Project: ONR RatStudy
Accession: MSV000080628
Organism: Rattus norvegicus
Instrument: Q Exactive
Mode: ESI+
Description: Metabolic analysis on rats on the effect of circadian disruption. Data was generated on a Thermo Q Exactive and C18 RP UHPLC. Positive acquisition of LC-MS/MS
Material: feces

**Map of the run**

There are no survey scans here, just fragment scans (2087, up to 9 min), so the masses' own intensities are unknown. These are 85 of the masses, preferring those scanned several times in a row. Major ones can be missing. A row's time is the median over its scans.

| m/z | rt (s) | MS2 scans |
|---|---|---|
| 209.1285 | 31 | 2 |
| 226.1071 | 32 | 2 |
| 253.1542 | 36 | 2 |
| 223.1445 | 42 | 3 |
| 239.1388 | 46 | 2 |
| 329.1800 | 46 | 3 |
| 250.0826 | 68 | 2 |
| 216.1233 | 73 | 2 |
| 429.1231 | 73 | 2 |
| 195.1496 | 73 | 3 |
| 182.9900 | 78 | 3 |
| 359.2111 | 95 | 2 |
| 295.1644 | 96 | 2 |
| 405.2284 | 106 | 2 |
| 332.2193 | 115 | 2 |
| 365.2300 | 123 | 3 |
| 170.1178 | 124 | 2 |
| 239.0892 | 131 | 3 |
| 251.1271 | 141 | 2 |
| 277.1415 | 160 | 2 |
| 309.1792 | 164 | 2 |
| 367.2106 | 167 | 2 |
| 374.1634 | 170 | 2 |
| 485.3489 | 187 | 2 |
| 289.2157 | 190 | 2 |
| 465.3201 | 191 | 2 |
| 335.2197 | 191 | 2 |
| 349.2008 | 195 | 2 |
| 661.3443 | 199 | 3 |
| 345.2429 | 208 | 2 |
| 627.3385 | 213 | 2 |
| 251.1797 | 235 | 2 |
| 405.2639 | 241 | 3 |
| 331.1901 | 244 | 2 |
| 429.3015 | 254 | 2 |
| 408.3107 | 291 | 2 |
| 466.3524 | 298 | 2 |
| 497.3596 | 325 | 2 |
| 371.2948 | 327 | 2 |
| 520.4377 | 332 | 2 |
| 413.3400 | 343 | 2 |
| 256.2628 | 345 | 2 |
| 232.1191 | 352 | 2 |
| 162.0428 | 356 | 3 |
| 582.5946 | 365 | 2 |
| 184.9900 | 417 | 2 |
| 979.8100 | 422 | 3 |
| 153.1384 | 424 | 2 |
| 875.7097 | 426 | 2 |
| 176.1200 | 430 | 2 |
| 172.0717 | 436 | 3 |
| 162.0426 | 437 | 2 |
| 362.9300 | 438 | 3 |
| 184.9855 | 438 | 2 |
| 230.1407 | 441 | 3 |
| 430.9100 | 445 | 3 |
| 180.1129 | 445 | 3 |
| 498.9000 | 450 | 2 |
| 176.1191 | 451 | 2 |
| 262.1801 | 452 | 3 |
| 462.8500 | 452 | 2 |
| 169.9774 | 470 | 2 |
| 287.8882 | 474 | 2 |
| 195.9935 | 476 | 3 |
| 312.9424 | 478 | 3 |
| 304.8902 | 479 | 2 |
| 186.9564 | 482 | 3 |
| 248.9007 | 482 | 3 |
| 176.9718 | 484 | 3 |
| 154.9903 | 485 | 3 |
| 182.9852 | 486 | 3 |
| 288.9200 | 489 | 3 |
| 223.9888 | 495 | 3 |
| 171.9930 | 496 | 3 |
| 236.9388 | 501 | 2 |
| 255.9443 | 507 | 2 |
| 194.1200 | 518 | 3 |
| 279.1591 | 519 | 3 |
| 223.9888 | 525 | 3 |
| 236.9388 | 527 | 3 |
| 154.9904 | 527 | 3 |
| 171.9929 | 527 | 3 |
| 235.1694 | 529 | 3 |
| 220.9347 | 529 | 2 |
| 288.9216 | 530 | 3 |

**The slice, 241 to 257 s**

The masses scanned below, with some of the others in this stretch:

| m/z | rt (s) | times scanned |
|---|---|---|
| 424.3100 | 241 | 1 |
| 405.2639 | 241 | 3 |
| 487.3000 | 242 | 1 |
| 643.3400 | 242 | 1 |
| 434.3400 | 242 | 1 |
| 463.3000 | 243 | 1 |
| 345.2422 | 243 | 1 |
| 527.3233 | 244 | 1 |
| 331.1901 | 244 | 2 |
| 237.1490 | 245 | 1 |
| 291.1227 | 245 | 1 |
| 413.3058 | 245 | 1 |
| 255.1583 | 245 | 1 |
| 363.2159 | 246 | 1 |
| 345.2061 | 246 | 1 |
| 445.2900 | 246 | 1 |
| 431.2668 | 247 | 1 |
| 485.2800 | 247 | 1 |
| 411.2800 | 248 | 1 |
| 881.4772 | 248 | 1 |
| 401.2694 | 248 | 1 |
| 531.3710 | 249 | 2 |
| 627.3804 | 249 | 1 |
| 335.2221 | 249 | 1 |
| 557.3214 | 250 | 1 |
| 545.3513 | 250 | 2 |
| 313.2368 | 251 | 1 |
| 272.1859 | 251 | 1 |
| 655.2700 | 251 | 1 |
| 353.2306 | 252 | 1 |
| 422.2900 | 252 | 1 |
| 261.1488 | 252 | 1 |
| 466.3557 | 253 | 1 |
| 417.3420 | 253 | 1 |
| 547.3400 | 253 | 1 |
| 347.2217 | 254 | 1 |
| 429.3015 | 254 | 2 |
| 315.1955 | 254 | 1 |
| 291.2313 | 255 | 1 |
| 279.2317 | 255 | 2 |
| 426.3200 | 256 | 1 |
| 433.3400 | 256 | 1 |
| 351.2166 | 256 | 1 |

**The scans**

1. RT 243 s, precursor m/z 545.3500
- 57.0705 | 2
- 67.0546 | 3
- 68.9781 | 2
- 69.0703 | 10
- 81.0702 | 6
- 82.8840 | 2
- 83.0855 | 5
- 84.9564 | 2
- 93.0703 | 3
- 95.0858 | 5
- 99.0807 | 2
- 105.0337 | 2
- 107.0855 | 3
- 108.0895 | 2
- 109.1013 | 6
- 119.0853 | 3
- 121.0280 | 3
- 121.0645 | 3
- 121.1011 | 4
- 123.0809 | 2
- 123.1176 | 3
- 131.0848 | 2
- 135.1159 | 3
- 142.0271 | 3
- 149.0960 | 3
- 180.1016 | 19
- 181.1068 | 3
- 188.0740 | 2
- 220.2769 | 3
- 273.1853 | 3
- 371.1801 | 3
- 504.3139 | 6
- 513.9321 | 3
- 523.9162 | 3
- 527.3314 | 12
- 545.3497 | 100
Ion formula probably C32H49O7+. A better scan would help confirm this.
Annotated peaks: 57.0705: C4H9+ | 67.0546: C5H7+ | 69.0703: C5H9+ | 81.0702: C6H9+ | 83.0855: C6H11+ | 93.0703: C7H9+ | 95.0858: C7H11+ | 99.0807: C6H11O+ | 105.0337: C7H5O+ | 107.0855: C8H11+ | 109.1013: C8H13+ | 119.0853: C9H11+ | 121.0280: C7H5O2+ | 121.0645: C8H9O+ | 121.1011: C9H13+ | 123.0809: C8H11O+ | 123.1176: C9H15+ | 131.0848: C10H11+ | 135.1159: C10H15+ | 142.0271: C6H6O4+• | 149.0960: C10H13O+ | 273.1853: C18H25O2+ | 545.3497: C32H49O7+ precursor

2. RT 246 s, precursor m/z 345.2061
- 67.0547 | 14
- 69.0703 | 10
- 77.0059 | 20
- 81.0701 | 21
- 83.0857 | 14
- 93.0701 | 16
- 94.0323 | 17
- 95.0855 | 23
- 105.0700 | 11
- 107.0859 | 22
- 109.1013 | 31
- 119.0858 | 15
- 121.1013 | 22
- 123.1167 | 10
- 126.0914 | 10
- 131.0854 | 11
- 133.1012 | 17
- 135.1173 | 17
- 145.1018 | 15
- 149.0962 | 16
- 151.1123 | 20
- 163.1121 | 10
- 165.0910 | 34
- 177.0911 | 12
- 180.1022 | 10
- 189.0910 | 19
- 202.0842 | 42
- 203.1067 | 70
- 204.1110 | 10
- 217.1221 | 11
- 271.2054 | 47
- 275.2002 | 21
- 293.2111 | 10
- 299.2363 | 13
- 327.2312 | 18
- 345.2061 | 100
Ion formula C21H29O4+; adduct and structure open.
Annotated peaks: 67.0547: C5H7+ | 69.0703: C5H9+ | 81.0701: C6H9+ | 83.0857: C6H11+ | 93.0701: C7H9+ | 95.0855: C7H11+ | 105.0700: C8H9+ | 107.0859: C8H11+ | 109.1013: C8H13+ | 119.0858: C9H11+ | 121.1013: C9H13+ | 123.1167: C9H15+ | 131.0854: C10H11+ | 133.1012: C10H13+ | 135.1173: C10H15+ | 145.1018: C11H13+ | 149.0962: C10H13O+ | 151.1123: C10H15O+ | 163.1121: C11H15O+ | 165.0910: C10H13O2+ | 177.0911: C11H13O2+ | 189.0910: C12H13O2+ | 203.1067: C13H15O2+ | 217.1221: C14H17O2+ | 271.2054: C19H27O+ (loss of C2H2O3) | 275.2002: C18H27O2+ (loss of C3H2O2) | 345.2061: C21H29O4+ precursor

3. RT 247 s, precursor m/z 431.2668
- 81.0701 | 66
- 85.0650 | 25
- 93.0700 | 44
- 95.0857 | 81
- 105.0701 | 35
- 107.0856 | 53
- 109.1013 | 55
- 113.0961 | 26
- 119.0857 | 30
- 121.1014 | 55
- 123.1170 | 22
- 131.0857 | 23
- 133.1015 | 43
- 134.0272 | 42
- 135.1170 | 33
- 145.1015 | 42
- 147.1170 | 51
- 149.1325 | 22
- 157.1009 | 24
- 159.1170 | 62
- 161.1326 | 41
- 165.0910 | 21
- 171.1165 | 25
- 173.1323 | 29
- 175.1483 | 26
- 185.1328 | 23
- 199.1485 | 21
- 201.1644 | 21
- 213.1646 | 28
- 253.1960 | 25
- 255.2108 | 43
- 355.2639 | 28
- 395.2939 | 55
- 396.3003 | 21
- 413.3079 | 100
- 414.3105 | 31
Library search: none. Formula: undetermined. Low-mass fragments fit 173.1323 C13H17+, 171.1165 C13H15+, 161.1326 C12H17+, 159.1170 C12H15+, 157.1009 C12H13+, 149.1325 C11H17+, 147.1170 C11H15+, 145.1015 C11H13+, 135.1170 C10H15+, 133.1015 C10H13+, 131.0857 C10H11+, 123.1170 C9H15+, 121.1014 C9H13+, 119.0857 C9H11+, 109.1013 C8H13+, 107.0856 C8H11+, 105.0701 C8H9+, 95.0857 C7H11+, 93.0700 C7H9+, 81.0701 C6H9+.

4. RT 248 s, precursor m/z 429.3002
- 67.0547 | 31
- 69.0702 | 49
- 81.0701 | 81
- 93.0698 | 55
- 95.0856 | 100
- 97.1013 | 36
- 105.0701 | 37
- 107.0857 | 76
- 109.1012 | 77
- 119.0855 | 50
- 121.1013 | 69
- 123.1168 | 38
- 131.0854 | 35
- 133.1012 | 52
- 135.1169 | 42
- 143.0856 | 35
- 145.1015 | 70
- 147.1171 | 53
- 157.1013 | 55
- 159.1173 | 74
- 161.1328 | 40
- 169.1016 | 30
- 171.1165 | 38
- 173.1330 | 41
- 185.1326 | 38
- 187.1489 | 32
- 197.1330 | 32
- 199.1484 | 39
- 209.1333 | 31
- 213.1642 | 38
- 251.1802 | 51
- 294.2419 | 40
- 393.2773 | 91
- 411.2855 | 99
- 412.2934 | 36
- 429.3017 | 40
Ion formula C27H41O4+; adduct and structure open. Likely class: Steroids and steroid derivatives.
Annotated peaks: 67.0547: C5H7+ | 69.0702: C5H9+ | 81.0701: C6H9+ | 93.0698: C7H9+ | 95.0856: C7H11+ | 97.1013: C7H13+ | 105.0701: C8H9+ | 107.0857: C8H11+ | 109.1012: C8H13+ | 119.0855: C9H11+ | 121.1013: C9H13+ | 123.1168: C9H15+ | 131.0854: C10H11+ | 133.1012: C10H13+ | 135.1169: C10H15+ | 143.0856: C11H11+ | 145.1015: C11H13+ | 147.1171: C11H15+ | 157.1013: C12H13+ | 159.1173: C12H15+ | 161.1328: C12H17+ | 169.1016: C13H13+ | 171.1165: C13H15+ | 173.1330: C13H17+ | 185.1326: C14H17+ | 187.1489: C14H19+ | 197.1330: C15H17+ | 199.1484: C15H19+ | 209.1333: C16H17+ | 213.1642: C16H21+ | 251.1802: C19H23+ | 393.2773: C27H37O2+ (loss of 2 H2O) | 429.3017: C27H41O4+ precursor

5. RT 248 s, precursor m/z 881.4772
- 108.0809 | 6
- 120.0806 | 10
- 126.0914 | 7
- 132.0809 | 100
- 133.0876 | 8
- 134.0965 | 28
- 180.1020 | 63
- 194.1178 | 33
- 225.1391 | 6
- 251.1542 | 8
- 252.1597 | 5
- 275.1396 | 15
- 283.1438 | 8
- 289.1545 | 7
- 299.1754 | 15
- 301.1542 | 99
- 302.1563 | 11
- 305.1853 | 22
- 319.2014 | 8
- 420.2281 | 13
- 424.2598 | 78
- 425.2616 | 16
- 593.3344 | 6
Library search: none. Formula: undetermined. Low-mass fragments fit 134.0965 C9H12N+, 132.0809 C9H10N+, 120.0806 C8H10N+, 108.0809 C7H10N+.

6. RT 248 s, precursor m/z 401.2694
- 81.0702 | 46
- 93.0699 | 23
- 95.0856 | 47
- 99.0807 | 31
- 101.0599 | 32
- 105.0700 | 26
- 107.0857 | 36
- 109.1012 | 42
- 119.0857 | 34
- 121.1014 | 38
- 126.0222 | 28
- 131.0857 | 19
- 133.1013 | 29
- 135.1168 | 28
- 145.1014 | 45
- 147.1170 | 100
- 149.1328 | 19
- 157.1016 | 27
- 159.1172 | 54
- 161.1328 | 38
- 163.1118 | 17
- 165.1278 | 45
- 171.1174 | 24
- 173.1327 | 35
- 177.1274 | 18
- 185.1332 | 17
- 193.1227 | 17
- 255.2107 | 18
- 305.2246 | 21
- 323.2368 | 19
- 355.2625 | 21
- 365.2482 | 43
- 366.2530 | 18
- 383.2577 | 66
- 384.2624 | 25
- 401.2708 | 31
Likely formula C25H36O4 ([M+H]+, ion C25H37O4+).
Annotated peaks: 81.0702: C6H9+ | 93.0699: C7H9+ | 95.0856: C7H11+ | 99.0807: C6H11O+ | 101.0599: C5H9O2+ | 105.0700: C8H9+ | 107.0857: C8H11+ | 109.1012: C8H13+ | 119.0857: C9H11+ | 121.1014: C9H13+ | 131.0857: C10H11+ | 133.1013: C10H13+ | 135.1168: C10H15+ | 145.1014: C11H13+ | 147.1170: C11H15+ | 149.1328: C11H17+ | 157.1016: C12H13+ | 159.1172: C12H15+ | 161.1328: C12H17+ | 163.1118: C11H15O+ | 165.1278: C11H17O+ | 171.1174: C13H15+ | 173.1327: C13H17+ | 177.1274: C12H17O+ | 185.1332: C14H17+ | 193.1227: C12H17O2+ | 255.2107: C19H27+ | 305.2246: C23H29+ | 323.2368: C23H31O+ (loss of C2H6O3) | 355.2625: C24H35O2+ (loss of CH2O2) | 365.2482: C25H33O2+ (loss of 2 H2O) | 383.2577: C25H35O3+ (loss of H2O) | 401.2708: C25H37O4+ precursor

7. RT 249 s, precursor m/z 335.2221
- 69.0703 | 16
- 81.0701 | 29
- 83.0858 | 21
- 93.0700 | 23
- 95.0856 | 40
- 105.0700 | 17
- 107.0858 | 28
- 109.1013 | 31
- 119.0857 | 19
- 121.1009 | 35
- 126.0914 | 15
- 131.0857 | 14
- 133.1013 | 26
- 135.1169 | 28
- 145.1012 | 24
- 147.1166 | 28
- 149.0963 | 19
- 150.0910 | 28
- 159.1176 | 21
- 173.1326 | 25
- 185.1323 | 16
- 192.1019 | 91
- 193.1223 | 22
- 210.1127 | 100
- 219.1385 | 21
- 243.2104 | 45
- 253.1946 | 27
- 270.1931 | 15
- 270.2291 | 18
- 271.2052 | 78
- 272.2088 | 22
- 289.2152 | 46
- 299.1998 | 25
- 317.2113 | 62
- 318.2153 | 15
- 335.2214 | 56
Likely formula C20H30O4 ([M+H]+, ion C20H31O4+).
Annotated peaks: 69.0703: C5H9+ | 81.0701: C6H9+ | 83.0858: C6H11+ | 93.0700: C7H9+ | 95.0856: C7H11+ | 105.0700: C8H9+ | 107.0858: C8H11+ | 109.1013: C8H13+ | 119.0857: C9H11+ | 121.1009: C9H13+ | 131.0857: C10H11+ | 133.1013: C10H13+ | 135.1169: C10H15+ | 145.1012: C11H13+ | 147.1166: C11H15+ | 149.0963: C10H13O+ | 159.1176: C12H15+ | 173.1326: C13H17+ | 185.1323: C14H17+ | 193.1223: C12H17O2+ | 219.1385: C14H19O2+ | 243.2104: C18H27+ (loss of C2H4O4) | 253.1946: C19H25+ | 271.2052: C19H27O+ (loss of CH2O2 + H2O) | 289.2152: C19H29O2+ (loss of CH2O2) | 299.1998: C20H27O2+ (loss of 2 H2O) | 317.2113: C20H29O3+ (loss of H2O) | 335.2214: C20H31O4+ precursor
Candidates for C20H30O4 [M+H]+, with the chance of each: 24% Agathic acid, C=C1CCC2C(C)(C(=O)O)CCCC2(C)C1CCC(C)=CC(=O)O | 15% CC1(C(=O)O)CCCC2(C)C3CCC4CC3(CCC12)CC4C(=O)O | 6% C=CC1(C)CC(O)C2(CCC3C(C)(C(=O)O)CCCC3(C)C2=O)C1 | 55% none of these

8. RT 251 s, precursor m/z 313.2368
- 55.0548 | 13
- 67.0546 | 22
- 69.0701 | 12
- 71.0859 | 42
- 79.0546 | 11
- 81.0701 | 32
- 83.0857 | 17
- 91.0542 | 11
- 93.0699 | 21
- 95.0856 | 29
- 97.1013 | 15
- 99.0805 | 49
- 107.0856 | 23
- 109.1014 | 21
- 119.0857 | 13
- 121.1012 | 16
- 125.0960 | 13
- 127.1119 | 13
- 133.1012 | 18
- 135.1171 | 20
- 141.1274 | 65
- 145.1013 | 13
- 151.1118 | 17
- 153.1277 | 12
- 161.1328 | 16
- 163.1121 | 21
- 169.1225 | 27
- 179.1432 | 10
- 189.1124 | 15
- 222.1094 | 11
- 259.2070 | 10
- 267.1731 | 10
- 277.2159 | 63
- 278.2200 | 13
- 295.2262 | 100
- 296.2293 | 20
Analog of FA 18:2;O; mass difference +15.9949, +O. Formula C18H32O4, [M+H]+. The scaffold is a hypothesis.
Annotated peaks: 55.0548: C4H7+ | 67.0546: C5H7+ | 69.0701: C5H9+ | 71.0859: C5H11+ | 79.0546: C6H7+ | 81.0701: C6H9+ | 83.0857: C6H11+ | 91.0542: C7H7+ | 93.0699: C7H9+ | 95.0856: C7H11+ | 97.1013: C7H13+ | 99.0805: C6H11O+ | 107.0856: C8H11+ | 109.1014: C8H13+ | 119.0857: C9H11+ | 121.1012: C9H13+ | 125.0960: C8H13O+ | 127.1119: C8H15O+ | 133.1012: C10H13+ | 135.1171: C10H15+ | 145.1013: C11H13+ | 151.1118: C10H15O+ | 153.1277: C10H17O+ | 161.1328: C12H17+ | 163.1121: C11H15O+ | 169.1225: C10H17O2+ | 179.1432: C12H19O+ | 259.2070: C18H27O+ (loss of 3 H2O) | 277.2159: C18H29O2+ (loss of 2 H2O) | 295.2262: C18H31O3+ (loss of H2O)

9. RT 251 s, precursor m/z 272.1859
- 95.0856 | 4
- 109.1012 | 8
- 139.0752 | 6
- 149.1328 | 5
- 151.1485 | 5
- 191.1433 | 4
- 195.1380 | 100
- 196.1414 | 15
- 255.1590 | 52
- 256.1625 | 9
Ion formula C14H26NO4+; adduct and structure open.
Annotated peaks: 95.0856: C7H11+ | 109.1012: C8H13+ | 139.0752: C8H11O2+ | 149.1328: C11H17+ | 151.1485: C11H19+ | 191.1433: C13H19O+ | 195.1380: C12H19O2+ (loss of C2H7NO2) | 255.1590: C14H23O4+ (loss of NH3)

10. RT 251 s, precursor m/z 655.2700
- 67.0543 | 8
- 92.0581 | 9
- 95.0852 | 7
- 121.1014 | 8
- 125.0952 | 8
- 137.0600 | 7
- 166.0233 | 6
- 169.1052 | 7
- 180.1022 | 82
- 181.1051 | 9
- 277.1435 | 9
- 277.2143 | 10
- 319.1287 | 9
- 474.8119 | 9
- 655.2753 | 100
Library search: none. Formula: undetermined. Low-mass fragments fit 121.1014 C9H13+, 95.0852 C7H11+, 67.0543 C5H7+.

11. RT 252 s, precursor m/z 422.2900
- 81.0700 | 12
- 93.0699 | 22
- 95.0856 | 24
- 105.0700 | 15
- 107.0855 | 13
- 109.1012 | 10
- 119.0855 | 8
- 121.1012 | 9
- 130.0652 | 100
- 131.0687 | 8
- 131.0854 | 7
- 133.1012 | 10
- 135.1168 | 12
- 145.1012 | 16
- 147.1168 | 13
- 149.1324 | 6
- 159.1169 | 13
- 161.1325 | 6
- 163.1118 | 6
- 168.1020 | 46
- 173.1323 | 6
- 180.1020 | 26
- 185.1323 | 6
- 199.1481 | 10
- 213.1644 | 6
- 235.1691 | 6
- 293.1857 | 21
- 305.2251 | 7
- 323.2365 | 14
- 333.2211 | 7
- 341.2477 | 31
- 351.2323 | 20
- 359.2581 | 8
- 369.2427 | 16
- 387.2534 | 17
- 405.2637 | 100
Ion formula C24H40NO5+; adduct and structure open.
Annotated peaks: 81.0700: C6H9+ | 93.0699: C7H9+ | 95.0856: C7H11+ | 105.0700: C8H9+ | 107.0855: C8H11+ | 109.1012: C8H13+ | 119.0855: C9H11+ | 121.1012: C9H13+ | 131.0854: C10H11+ | 133.1012: C10H13+ | 135.1168: C10H15+ | 145.1012: C11H13+ | 147.1168: C11H15+ | 149.1324: C11H17+ | 159.1169: C12H15+ | 161.1325: C12H17+ | 163.1118: C11H15O+ | 168.1020: C9H14NO2+ | 173.1323: C13H17+ | 180.1020: C10H14NO2+ | 185.1323: C14H17+ | 199.1481: C15H19+ | 213.1644: C16H21+ | 235.1691: C15H23O2+ | 305.2251: C23H29+ | 323.2365: C23H31O+ | 333.2211: C24H29O+ | 341.2477: C23H33O2+ | 351.2323: C24H31O2+ | 359.2581: C23H35O3+ (loss of CH5NO2) | 369.2427: C24H33O3+ (loss of 2 H2O + NH3) | 387.2534: C24H35O4+ (loss of H2O + NH3) | 405.2637: C24H37O5+ (loss of NH3)

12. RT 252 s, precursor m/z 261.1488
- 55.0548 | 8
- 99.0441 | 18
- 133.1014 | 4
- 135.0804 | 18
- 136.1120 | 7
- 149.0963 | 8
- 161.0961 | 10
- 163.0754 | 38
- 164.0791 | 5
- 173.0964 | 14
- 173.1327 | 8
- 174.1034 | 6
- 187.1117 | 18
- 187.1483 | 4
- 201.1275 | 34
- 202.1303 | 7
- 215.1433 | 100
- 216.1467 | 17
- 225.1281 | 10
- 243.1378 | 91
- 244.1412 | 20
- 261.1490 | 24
Ion formula C16H21O3+; adduct and structure open.
Annotated peaks: 55.0548: C4H7+ | 99.0441: C5H7O2+ | 133.1014: C10H13+ | 135.0804: C9H11O+ | 149.0963: C10H13O+ | 161.0961: C11H13O+ | 163.0754: C10H11O2+ (loss of C6H10O) | 173.0964: C12H13O+ (loss of C4H8O2) | 173.1327: C13H17+ (loss of C3H4O3) | 187.1117: C13H15O+ (loss of C3H6O2) | 187.1483: C14H19+ (loss of C2H2O3) | 201.1275: C14H17O+ (loss of C2H4O2) | 215.1433: C15H19O+ (loss of CH2O2) | 225.1281: C16H17O+ (loss of 2 H2O) | 243.1378: C16H19O2+ (loss of H2O) | 261.1490: C16H21O3+ precursor
Candidates, with the chance of each: 12% CC(C=Cc1c(C)cc(O)c(C)c1C)=CCC(=O)O as [M+H]+ | 3% C=C1C=C(CCC(C)(O)CCC(=O)O)C(=O)C(C)=C1C as [M+H-H2O]+ | 85% none of these

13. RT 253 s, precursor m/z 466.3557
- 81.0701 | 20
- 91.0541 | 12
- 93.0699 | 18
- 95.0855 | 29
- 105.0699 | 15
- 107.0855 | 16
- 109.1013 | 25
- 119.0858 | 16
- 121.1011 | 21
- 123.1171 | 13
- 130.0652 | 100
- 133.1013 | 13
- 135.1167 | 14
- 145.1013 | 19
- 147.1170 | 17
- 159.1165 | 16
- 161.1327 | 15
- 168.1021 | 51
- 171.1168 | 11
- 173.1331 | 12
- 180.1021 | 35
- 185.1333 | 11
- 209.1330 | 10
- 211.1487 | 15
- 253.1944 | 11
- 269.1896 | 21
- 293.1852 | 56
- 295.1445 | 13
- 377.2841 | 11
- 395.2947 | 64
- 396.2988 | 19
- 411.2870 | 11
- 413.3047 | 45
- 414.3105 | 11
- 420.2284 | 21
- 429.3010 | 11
Ion formula probably C27H48NO5+.
Annotated peaks: 81.0701: C6H9+ | 91.0541: C7H7+ | 93.0699: C7H9+ | 95.0855: C7H11+ | 105.0699: C8H9+ | 107.0855: C8H11+ | 109.1013: C8H13+ | 119.0858: C9H11+ | 121.1011: C9H13+ | 123.1171: C9H15+ | 133.1013: C10H13+ | 135.1167: C10H15+ | 145.1013: C11H13+ | 147.1170: C11H15+ | 159.1165: C12H15+ | 161.1327: C12H17+ | 168.1021: C9H14NO2+ | 171.1168: C13H15+ | 173.1331: C13H17+ | 180.1021: C10H14NO2+ | 185.1333: C14H17+ | 209.1330: C16H17+ | 211.1487: C16H19+ | 253.1944: C19H25+ | 377.2841: C27H37O+ | 395.2947: C27H39O2+ | 413.3047: C27H41O3+ (loss of 2 H2O + NH3)

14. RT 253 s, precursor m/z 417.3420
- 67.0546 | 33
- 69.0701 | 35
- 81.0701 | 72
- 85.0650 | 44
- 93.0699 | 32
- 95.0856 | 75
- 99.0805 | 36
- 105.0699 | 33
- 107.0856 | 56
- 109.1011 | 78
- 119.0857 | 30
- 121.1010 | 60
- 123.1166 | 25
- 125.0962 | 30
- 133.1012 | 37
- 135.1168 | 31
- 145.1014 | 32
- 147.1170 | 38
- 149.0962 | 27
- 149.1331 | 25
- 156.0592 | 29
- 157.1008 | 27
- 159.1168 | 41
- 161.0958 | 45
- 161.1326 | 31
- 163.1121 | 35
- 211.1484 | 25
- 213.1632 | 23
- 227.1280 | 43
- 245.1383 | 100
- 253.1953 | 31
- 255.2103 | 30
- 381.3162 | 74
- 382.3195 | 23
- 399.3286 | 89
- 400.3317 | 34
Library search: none. Formula: undetermined. Low-mass fragments fit 161.1326 C12H17+, 159.1168 C12H15+, 157.1008 C12H13+, 149.1331 C11H17+, 147.1170 C11H15+, 145.1014 C11H13+, 135.1168 C10H15+, 133.1012 C10H13+, 123.1166 C9H15+, 121.1010 C9H13+, 119.0857 C9H11+, 109.1011 C8H13+, 107.0856 C8H11+, 105.0699 C8H9+, 95.0856 C7H11+, 93.0699 C7H9+, 81.0701 C6H9+, 69.0701 C5H9+, 67.0546 C5H7+.

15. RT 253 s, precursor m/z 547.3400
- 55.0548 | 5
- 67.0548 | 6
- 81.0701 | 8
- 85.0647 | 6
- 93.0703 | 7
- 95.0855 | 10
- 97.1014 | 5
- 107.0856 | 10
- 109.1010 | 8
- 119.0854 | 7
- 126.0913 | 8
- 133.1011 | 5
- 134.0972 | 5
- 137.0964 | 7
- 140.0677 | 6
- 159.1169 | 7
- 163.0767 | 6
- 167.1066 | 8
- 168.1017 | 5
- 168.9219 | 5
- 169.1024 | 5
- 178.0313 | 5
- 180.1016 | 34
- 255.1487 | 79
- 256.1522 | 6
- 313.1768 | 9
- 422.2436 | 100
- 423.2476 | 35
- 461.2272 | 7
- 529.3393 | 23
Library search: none. Formula: undetermined. Low-mass fragments fit 169.1024 C13H13+, 159.1169 C12H15+, 133.1011 C10H13+, 119.0854 C9H11+, 109.1010 C8H13+, 107.0856 C8H11+, 95.0855 C7H11+, 93.0703 C7H9+, 81.0701 C6H9+, 67.0548 C5H7+, 55.0548 C4H7+.

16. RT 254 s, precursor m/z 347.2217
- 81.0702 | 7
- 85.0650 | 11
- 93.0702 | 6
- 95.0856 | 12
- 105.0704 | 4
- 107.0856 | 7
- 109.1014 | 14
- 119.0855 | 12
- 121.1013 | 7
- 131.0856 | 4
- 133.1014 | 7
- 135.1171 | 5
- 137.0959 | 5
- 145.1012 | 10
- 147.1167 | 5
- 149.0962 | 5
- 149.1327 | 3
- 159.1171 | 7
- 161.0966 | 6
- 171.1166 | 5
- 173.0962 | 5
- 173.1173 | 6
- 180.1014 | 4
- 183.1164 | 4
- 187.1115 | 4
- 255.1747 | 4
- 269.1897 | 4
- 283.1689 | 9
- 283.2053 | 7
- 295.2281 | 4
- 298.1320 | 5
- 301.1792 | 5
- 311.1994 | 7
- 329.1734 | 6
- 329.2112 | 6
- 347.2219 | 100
Likely formula C21H30O4 ([M+H]+, ion C21H31O4+).
Annotated peaks: 81.0702: C6H9+ | 85.0650: C5H9O+ | 93.0702: C7H9+ | 95.0856: C7H11+ | 105.0704: C8H9+ | 107.0856: C8H11+ | 109.1014: C8H13+ | 119.0855: C9H11+ | 121.1013: C9H13+ | 131.0856: C10H11+ | 133.1014: C10H13+ | 135.1171: C10H15+ | 137.0959: C9H13O+ | 145.1012: C11H13+ | 147.1167: C11H15+ | 149.0962: C10H13O+ | 149.1327: C11H17+ | 159.1171: C12H15+ | 161.0966: C11H13O+ | 171.1166: C13H15+ | 173.0962: C12H13O+ | 173.1173: C9H17O3+ | 183.1164: C14H15+ | 187.1115: C13H15O+ | 255.1747: C18H23O+ (loss of C3H8O3) | 269.1897: C19H25O+ (loss of C2H6O3) | 283.1689: C19H23O2+ | 283.2053: C20H27O+ (loss of CH2O2 + H2O) | 301.1792: C19H25O3+ (loss of C2H6O) | 311.1994: C21H27O2+ (loss of 2 H2O) | 329.2112: C21H29O3+ (loss of H2O) | 347.2219: C21H31O4+ precursor
Candidates for C21H30O4 [M+H]+, with the chance of each: 21% CC(=O)C1CCC2C3=CC(=O)C4CC(O)C(O)CC4(C)C3CCC12C | 9% CC(=O)C1CCC2C3CCC4=CC(=O)C(O)(O)CC4(C)C3CCC12C | 8% CC(=O)C1CCC2C3CCC4=CC(=O)C(O)C(O)C4(C)C3CCC12C | 62% none of these

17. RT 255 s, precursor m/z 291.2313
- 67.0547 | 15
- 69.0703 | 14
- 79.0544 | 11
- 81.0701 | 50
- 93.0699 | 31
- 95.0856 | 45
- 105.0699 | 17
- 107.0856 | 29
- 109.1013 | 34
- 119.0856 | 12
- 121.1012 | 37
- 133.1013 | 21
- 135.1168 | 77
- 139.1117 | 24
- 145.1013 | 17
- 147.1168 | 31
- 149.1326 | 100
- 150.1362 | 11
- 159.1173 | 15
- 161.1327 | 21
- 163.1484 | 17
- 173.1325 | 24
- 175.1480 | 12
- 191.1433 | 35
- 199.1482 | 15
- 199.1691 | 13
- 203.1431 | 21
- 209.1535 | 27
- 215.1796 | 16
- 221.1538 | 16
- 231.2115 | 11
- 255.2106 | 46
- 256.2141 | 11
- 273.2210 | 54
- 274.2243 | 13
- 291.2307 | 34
Likely formula C19H30O2 ([M+H]+, ion C19H31O2+).
Annotated peaks: 67.0547: C5H7+ | 69.0703: C5H9+ | 79.0544: C6H7+ | 81.0701: C6H9+ | 93.0699: C7H9+ | 95.0856: C7H11+ | 105.0699: C8H9+ | 107.0856: C8H11+ | 109.1013: C8H13+ | 119.0856: C9H11+ | 121.1012: C9H13+ | 133.1013: C10H13+ | 135.1168: C10H15+ | 139.1117: C9H15O+ | 145.1013: C11H13+ | 147.1168: C11H15+ | 149.1326: C11H17+ | 159.1173: C12H15+ | 161.1327: C12H17+ | 163.1484: C12H19+ | 173.1325: C13H17+ | 175.1480: C13H19+ | 191.1433: C13H19O+ | 199.1691: C12H23O2+ (loss of C7H8) | 203.1431: C14H19O+ (loss of C5H12O) | 209.1535: C13H21O2+ (loss of C6H10) | 215.1796: C16H23+ (loss of C3H8O2) | 221.1538: C14H21O2+ (loss of C5H10) | 231.2115: C17H27+ (loss of C2H4O2) | 255.2106: C19H27+ (loss of 2 H2O) | 273.2210: C19H29O+ (loss of H2O) | 291.2307: C19H31O2+ precursor
Candidates for C19H30O2 [M+H]+, with the chance of each: 11% androst-5-en-3beta,17beta-diol, CC12CCC(O)CC1=CCC1C2CCC2(C)C(O)CCC12 | 89% none of these

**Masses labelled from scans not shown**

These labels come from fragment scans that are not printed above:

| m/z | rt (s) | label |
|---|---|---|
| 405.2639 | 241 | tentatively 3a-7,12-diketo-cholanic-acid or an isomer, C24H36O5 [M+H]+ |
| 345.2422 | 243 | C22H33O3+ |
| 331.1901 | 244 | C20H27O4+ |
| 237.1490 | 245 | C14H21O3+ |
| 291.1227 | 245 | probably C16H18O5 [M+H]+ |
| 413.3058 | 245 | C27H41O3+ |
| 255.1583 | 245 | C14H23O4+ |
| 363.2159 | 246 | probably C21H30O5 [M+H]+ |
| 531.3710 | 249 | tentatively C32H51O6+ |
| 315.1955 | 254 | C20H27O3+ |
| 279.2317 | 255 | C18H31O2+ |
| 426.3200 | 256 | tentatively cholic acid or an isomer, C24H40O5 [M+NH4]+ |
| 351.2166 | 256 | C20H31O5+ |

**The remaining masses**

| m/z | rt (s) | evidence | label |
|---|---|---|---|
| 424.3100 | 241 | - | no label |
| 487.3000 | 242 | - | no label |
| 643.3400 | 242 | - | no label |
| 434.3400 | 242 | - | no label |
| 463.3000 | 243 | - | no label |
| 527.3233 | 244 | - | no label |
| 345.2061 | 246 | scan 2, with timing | probably [M+H-H2O]+ of the molecule that gives 363.2159 (C21H30O5) |
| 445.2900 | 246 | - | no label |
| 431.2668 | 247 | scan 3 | no label |
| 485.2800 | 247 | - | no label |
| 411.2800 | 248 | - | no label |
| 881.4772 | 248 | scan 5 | no label |
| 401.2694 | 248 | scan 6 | probably C25H36O4 [M+H]+ |
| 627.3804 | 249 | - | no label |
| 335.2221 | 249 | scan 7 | probably C20H30O4 [M+H]+ |
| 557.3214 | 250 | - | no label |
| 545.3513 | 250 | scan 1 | tentatively C32H49O7+ |
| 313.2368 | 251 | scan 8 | probably C18H32O4 [M+H]+ |
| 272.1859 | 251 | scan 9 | C14H26NO4+ |
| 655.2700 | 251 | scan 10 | no label |
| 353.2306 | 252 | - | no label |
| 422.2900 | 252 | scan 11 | C24H40NO5+ |
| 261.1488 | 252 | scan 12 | C16H21O3+ |
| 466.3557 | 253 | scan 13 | tentatively C27H48NO5+ |
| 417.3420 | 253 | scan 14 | no label |
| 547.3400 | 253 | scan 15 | no label |
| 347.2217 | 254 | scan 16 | probably C21H30O4 [M+H]+ |
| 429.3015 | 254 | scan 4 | C27H41O4+ |
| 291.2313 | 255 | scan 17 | probably C19H30O2 [M+H]+ |
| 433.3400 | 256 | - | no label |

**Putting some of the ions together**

- At 246 s, 2 masses probably come from one molecule, C21H30O5: 363.2159 [M+H]+ and 345.2061 [M+H-H2O]+.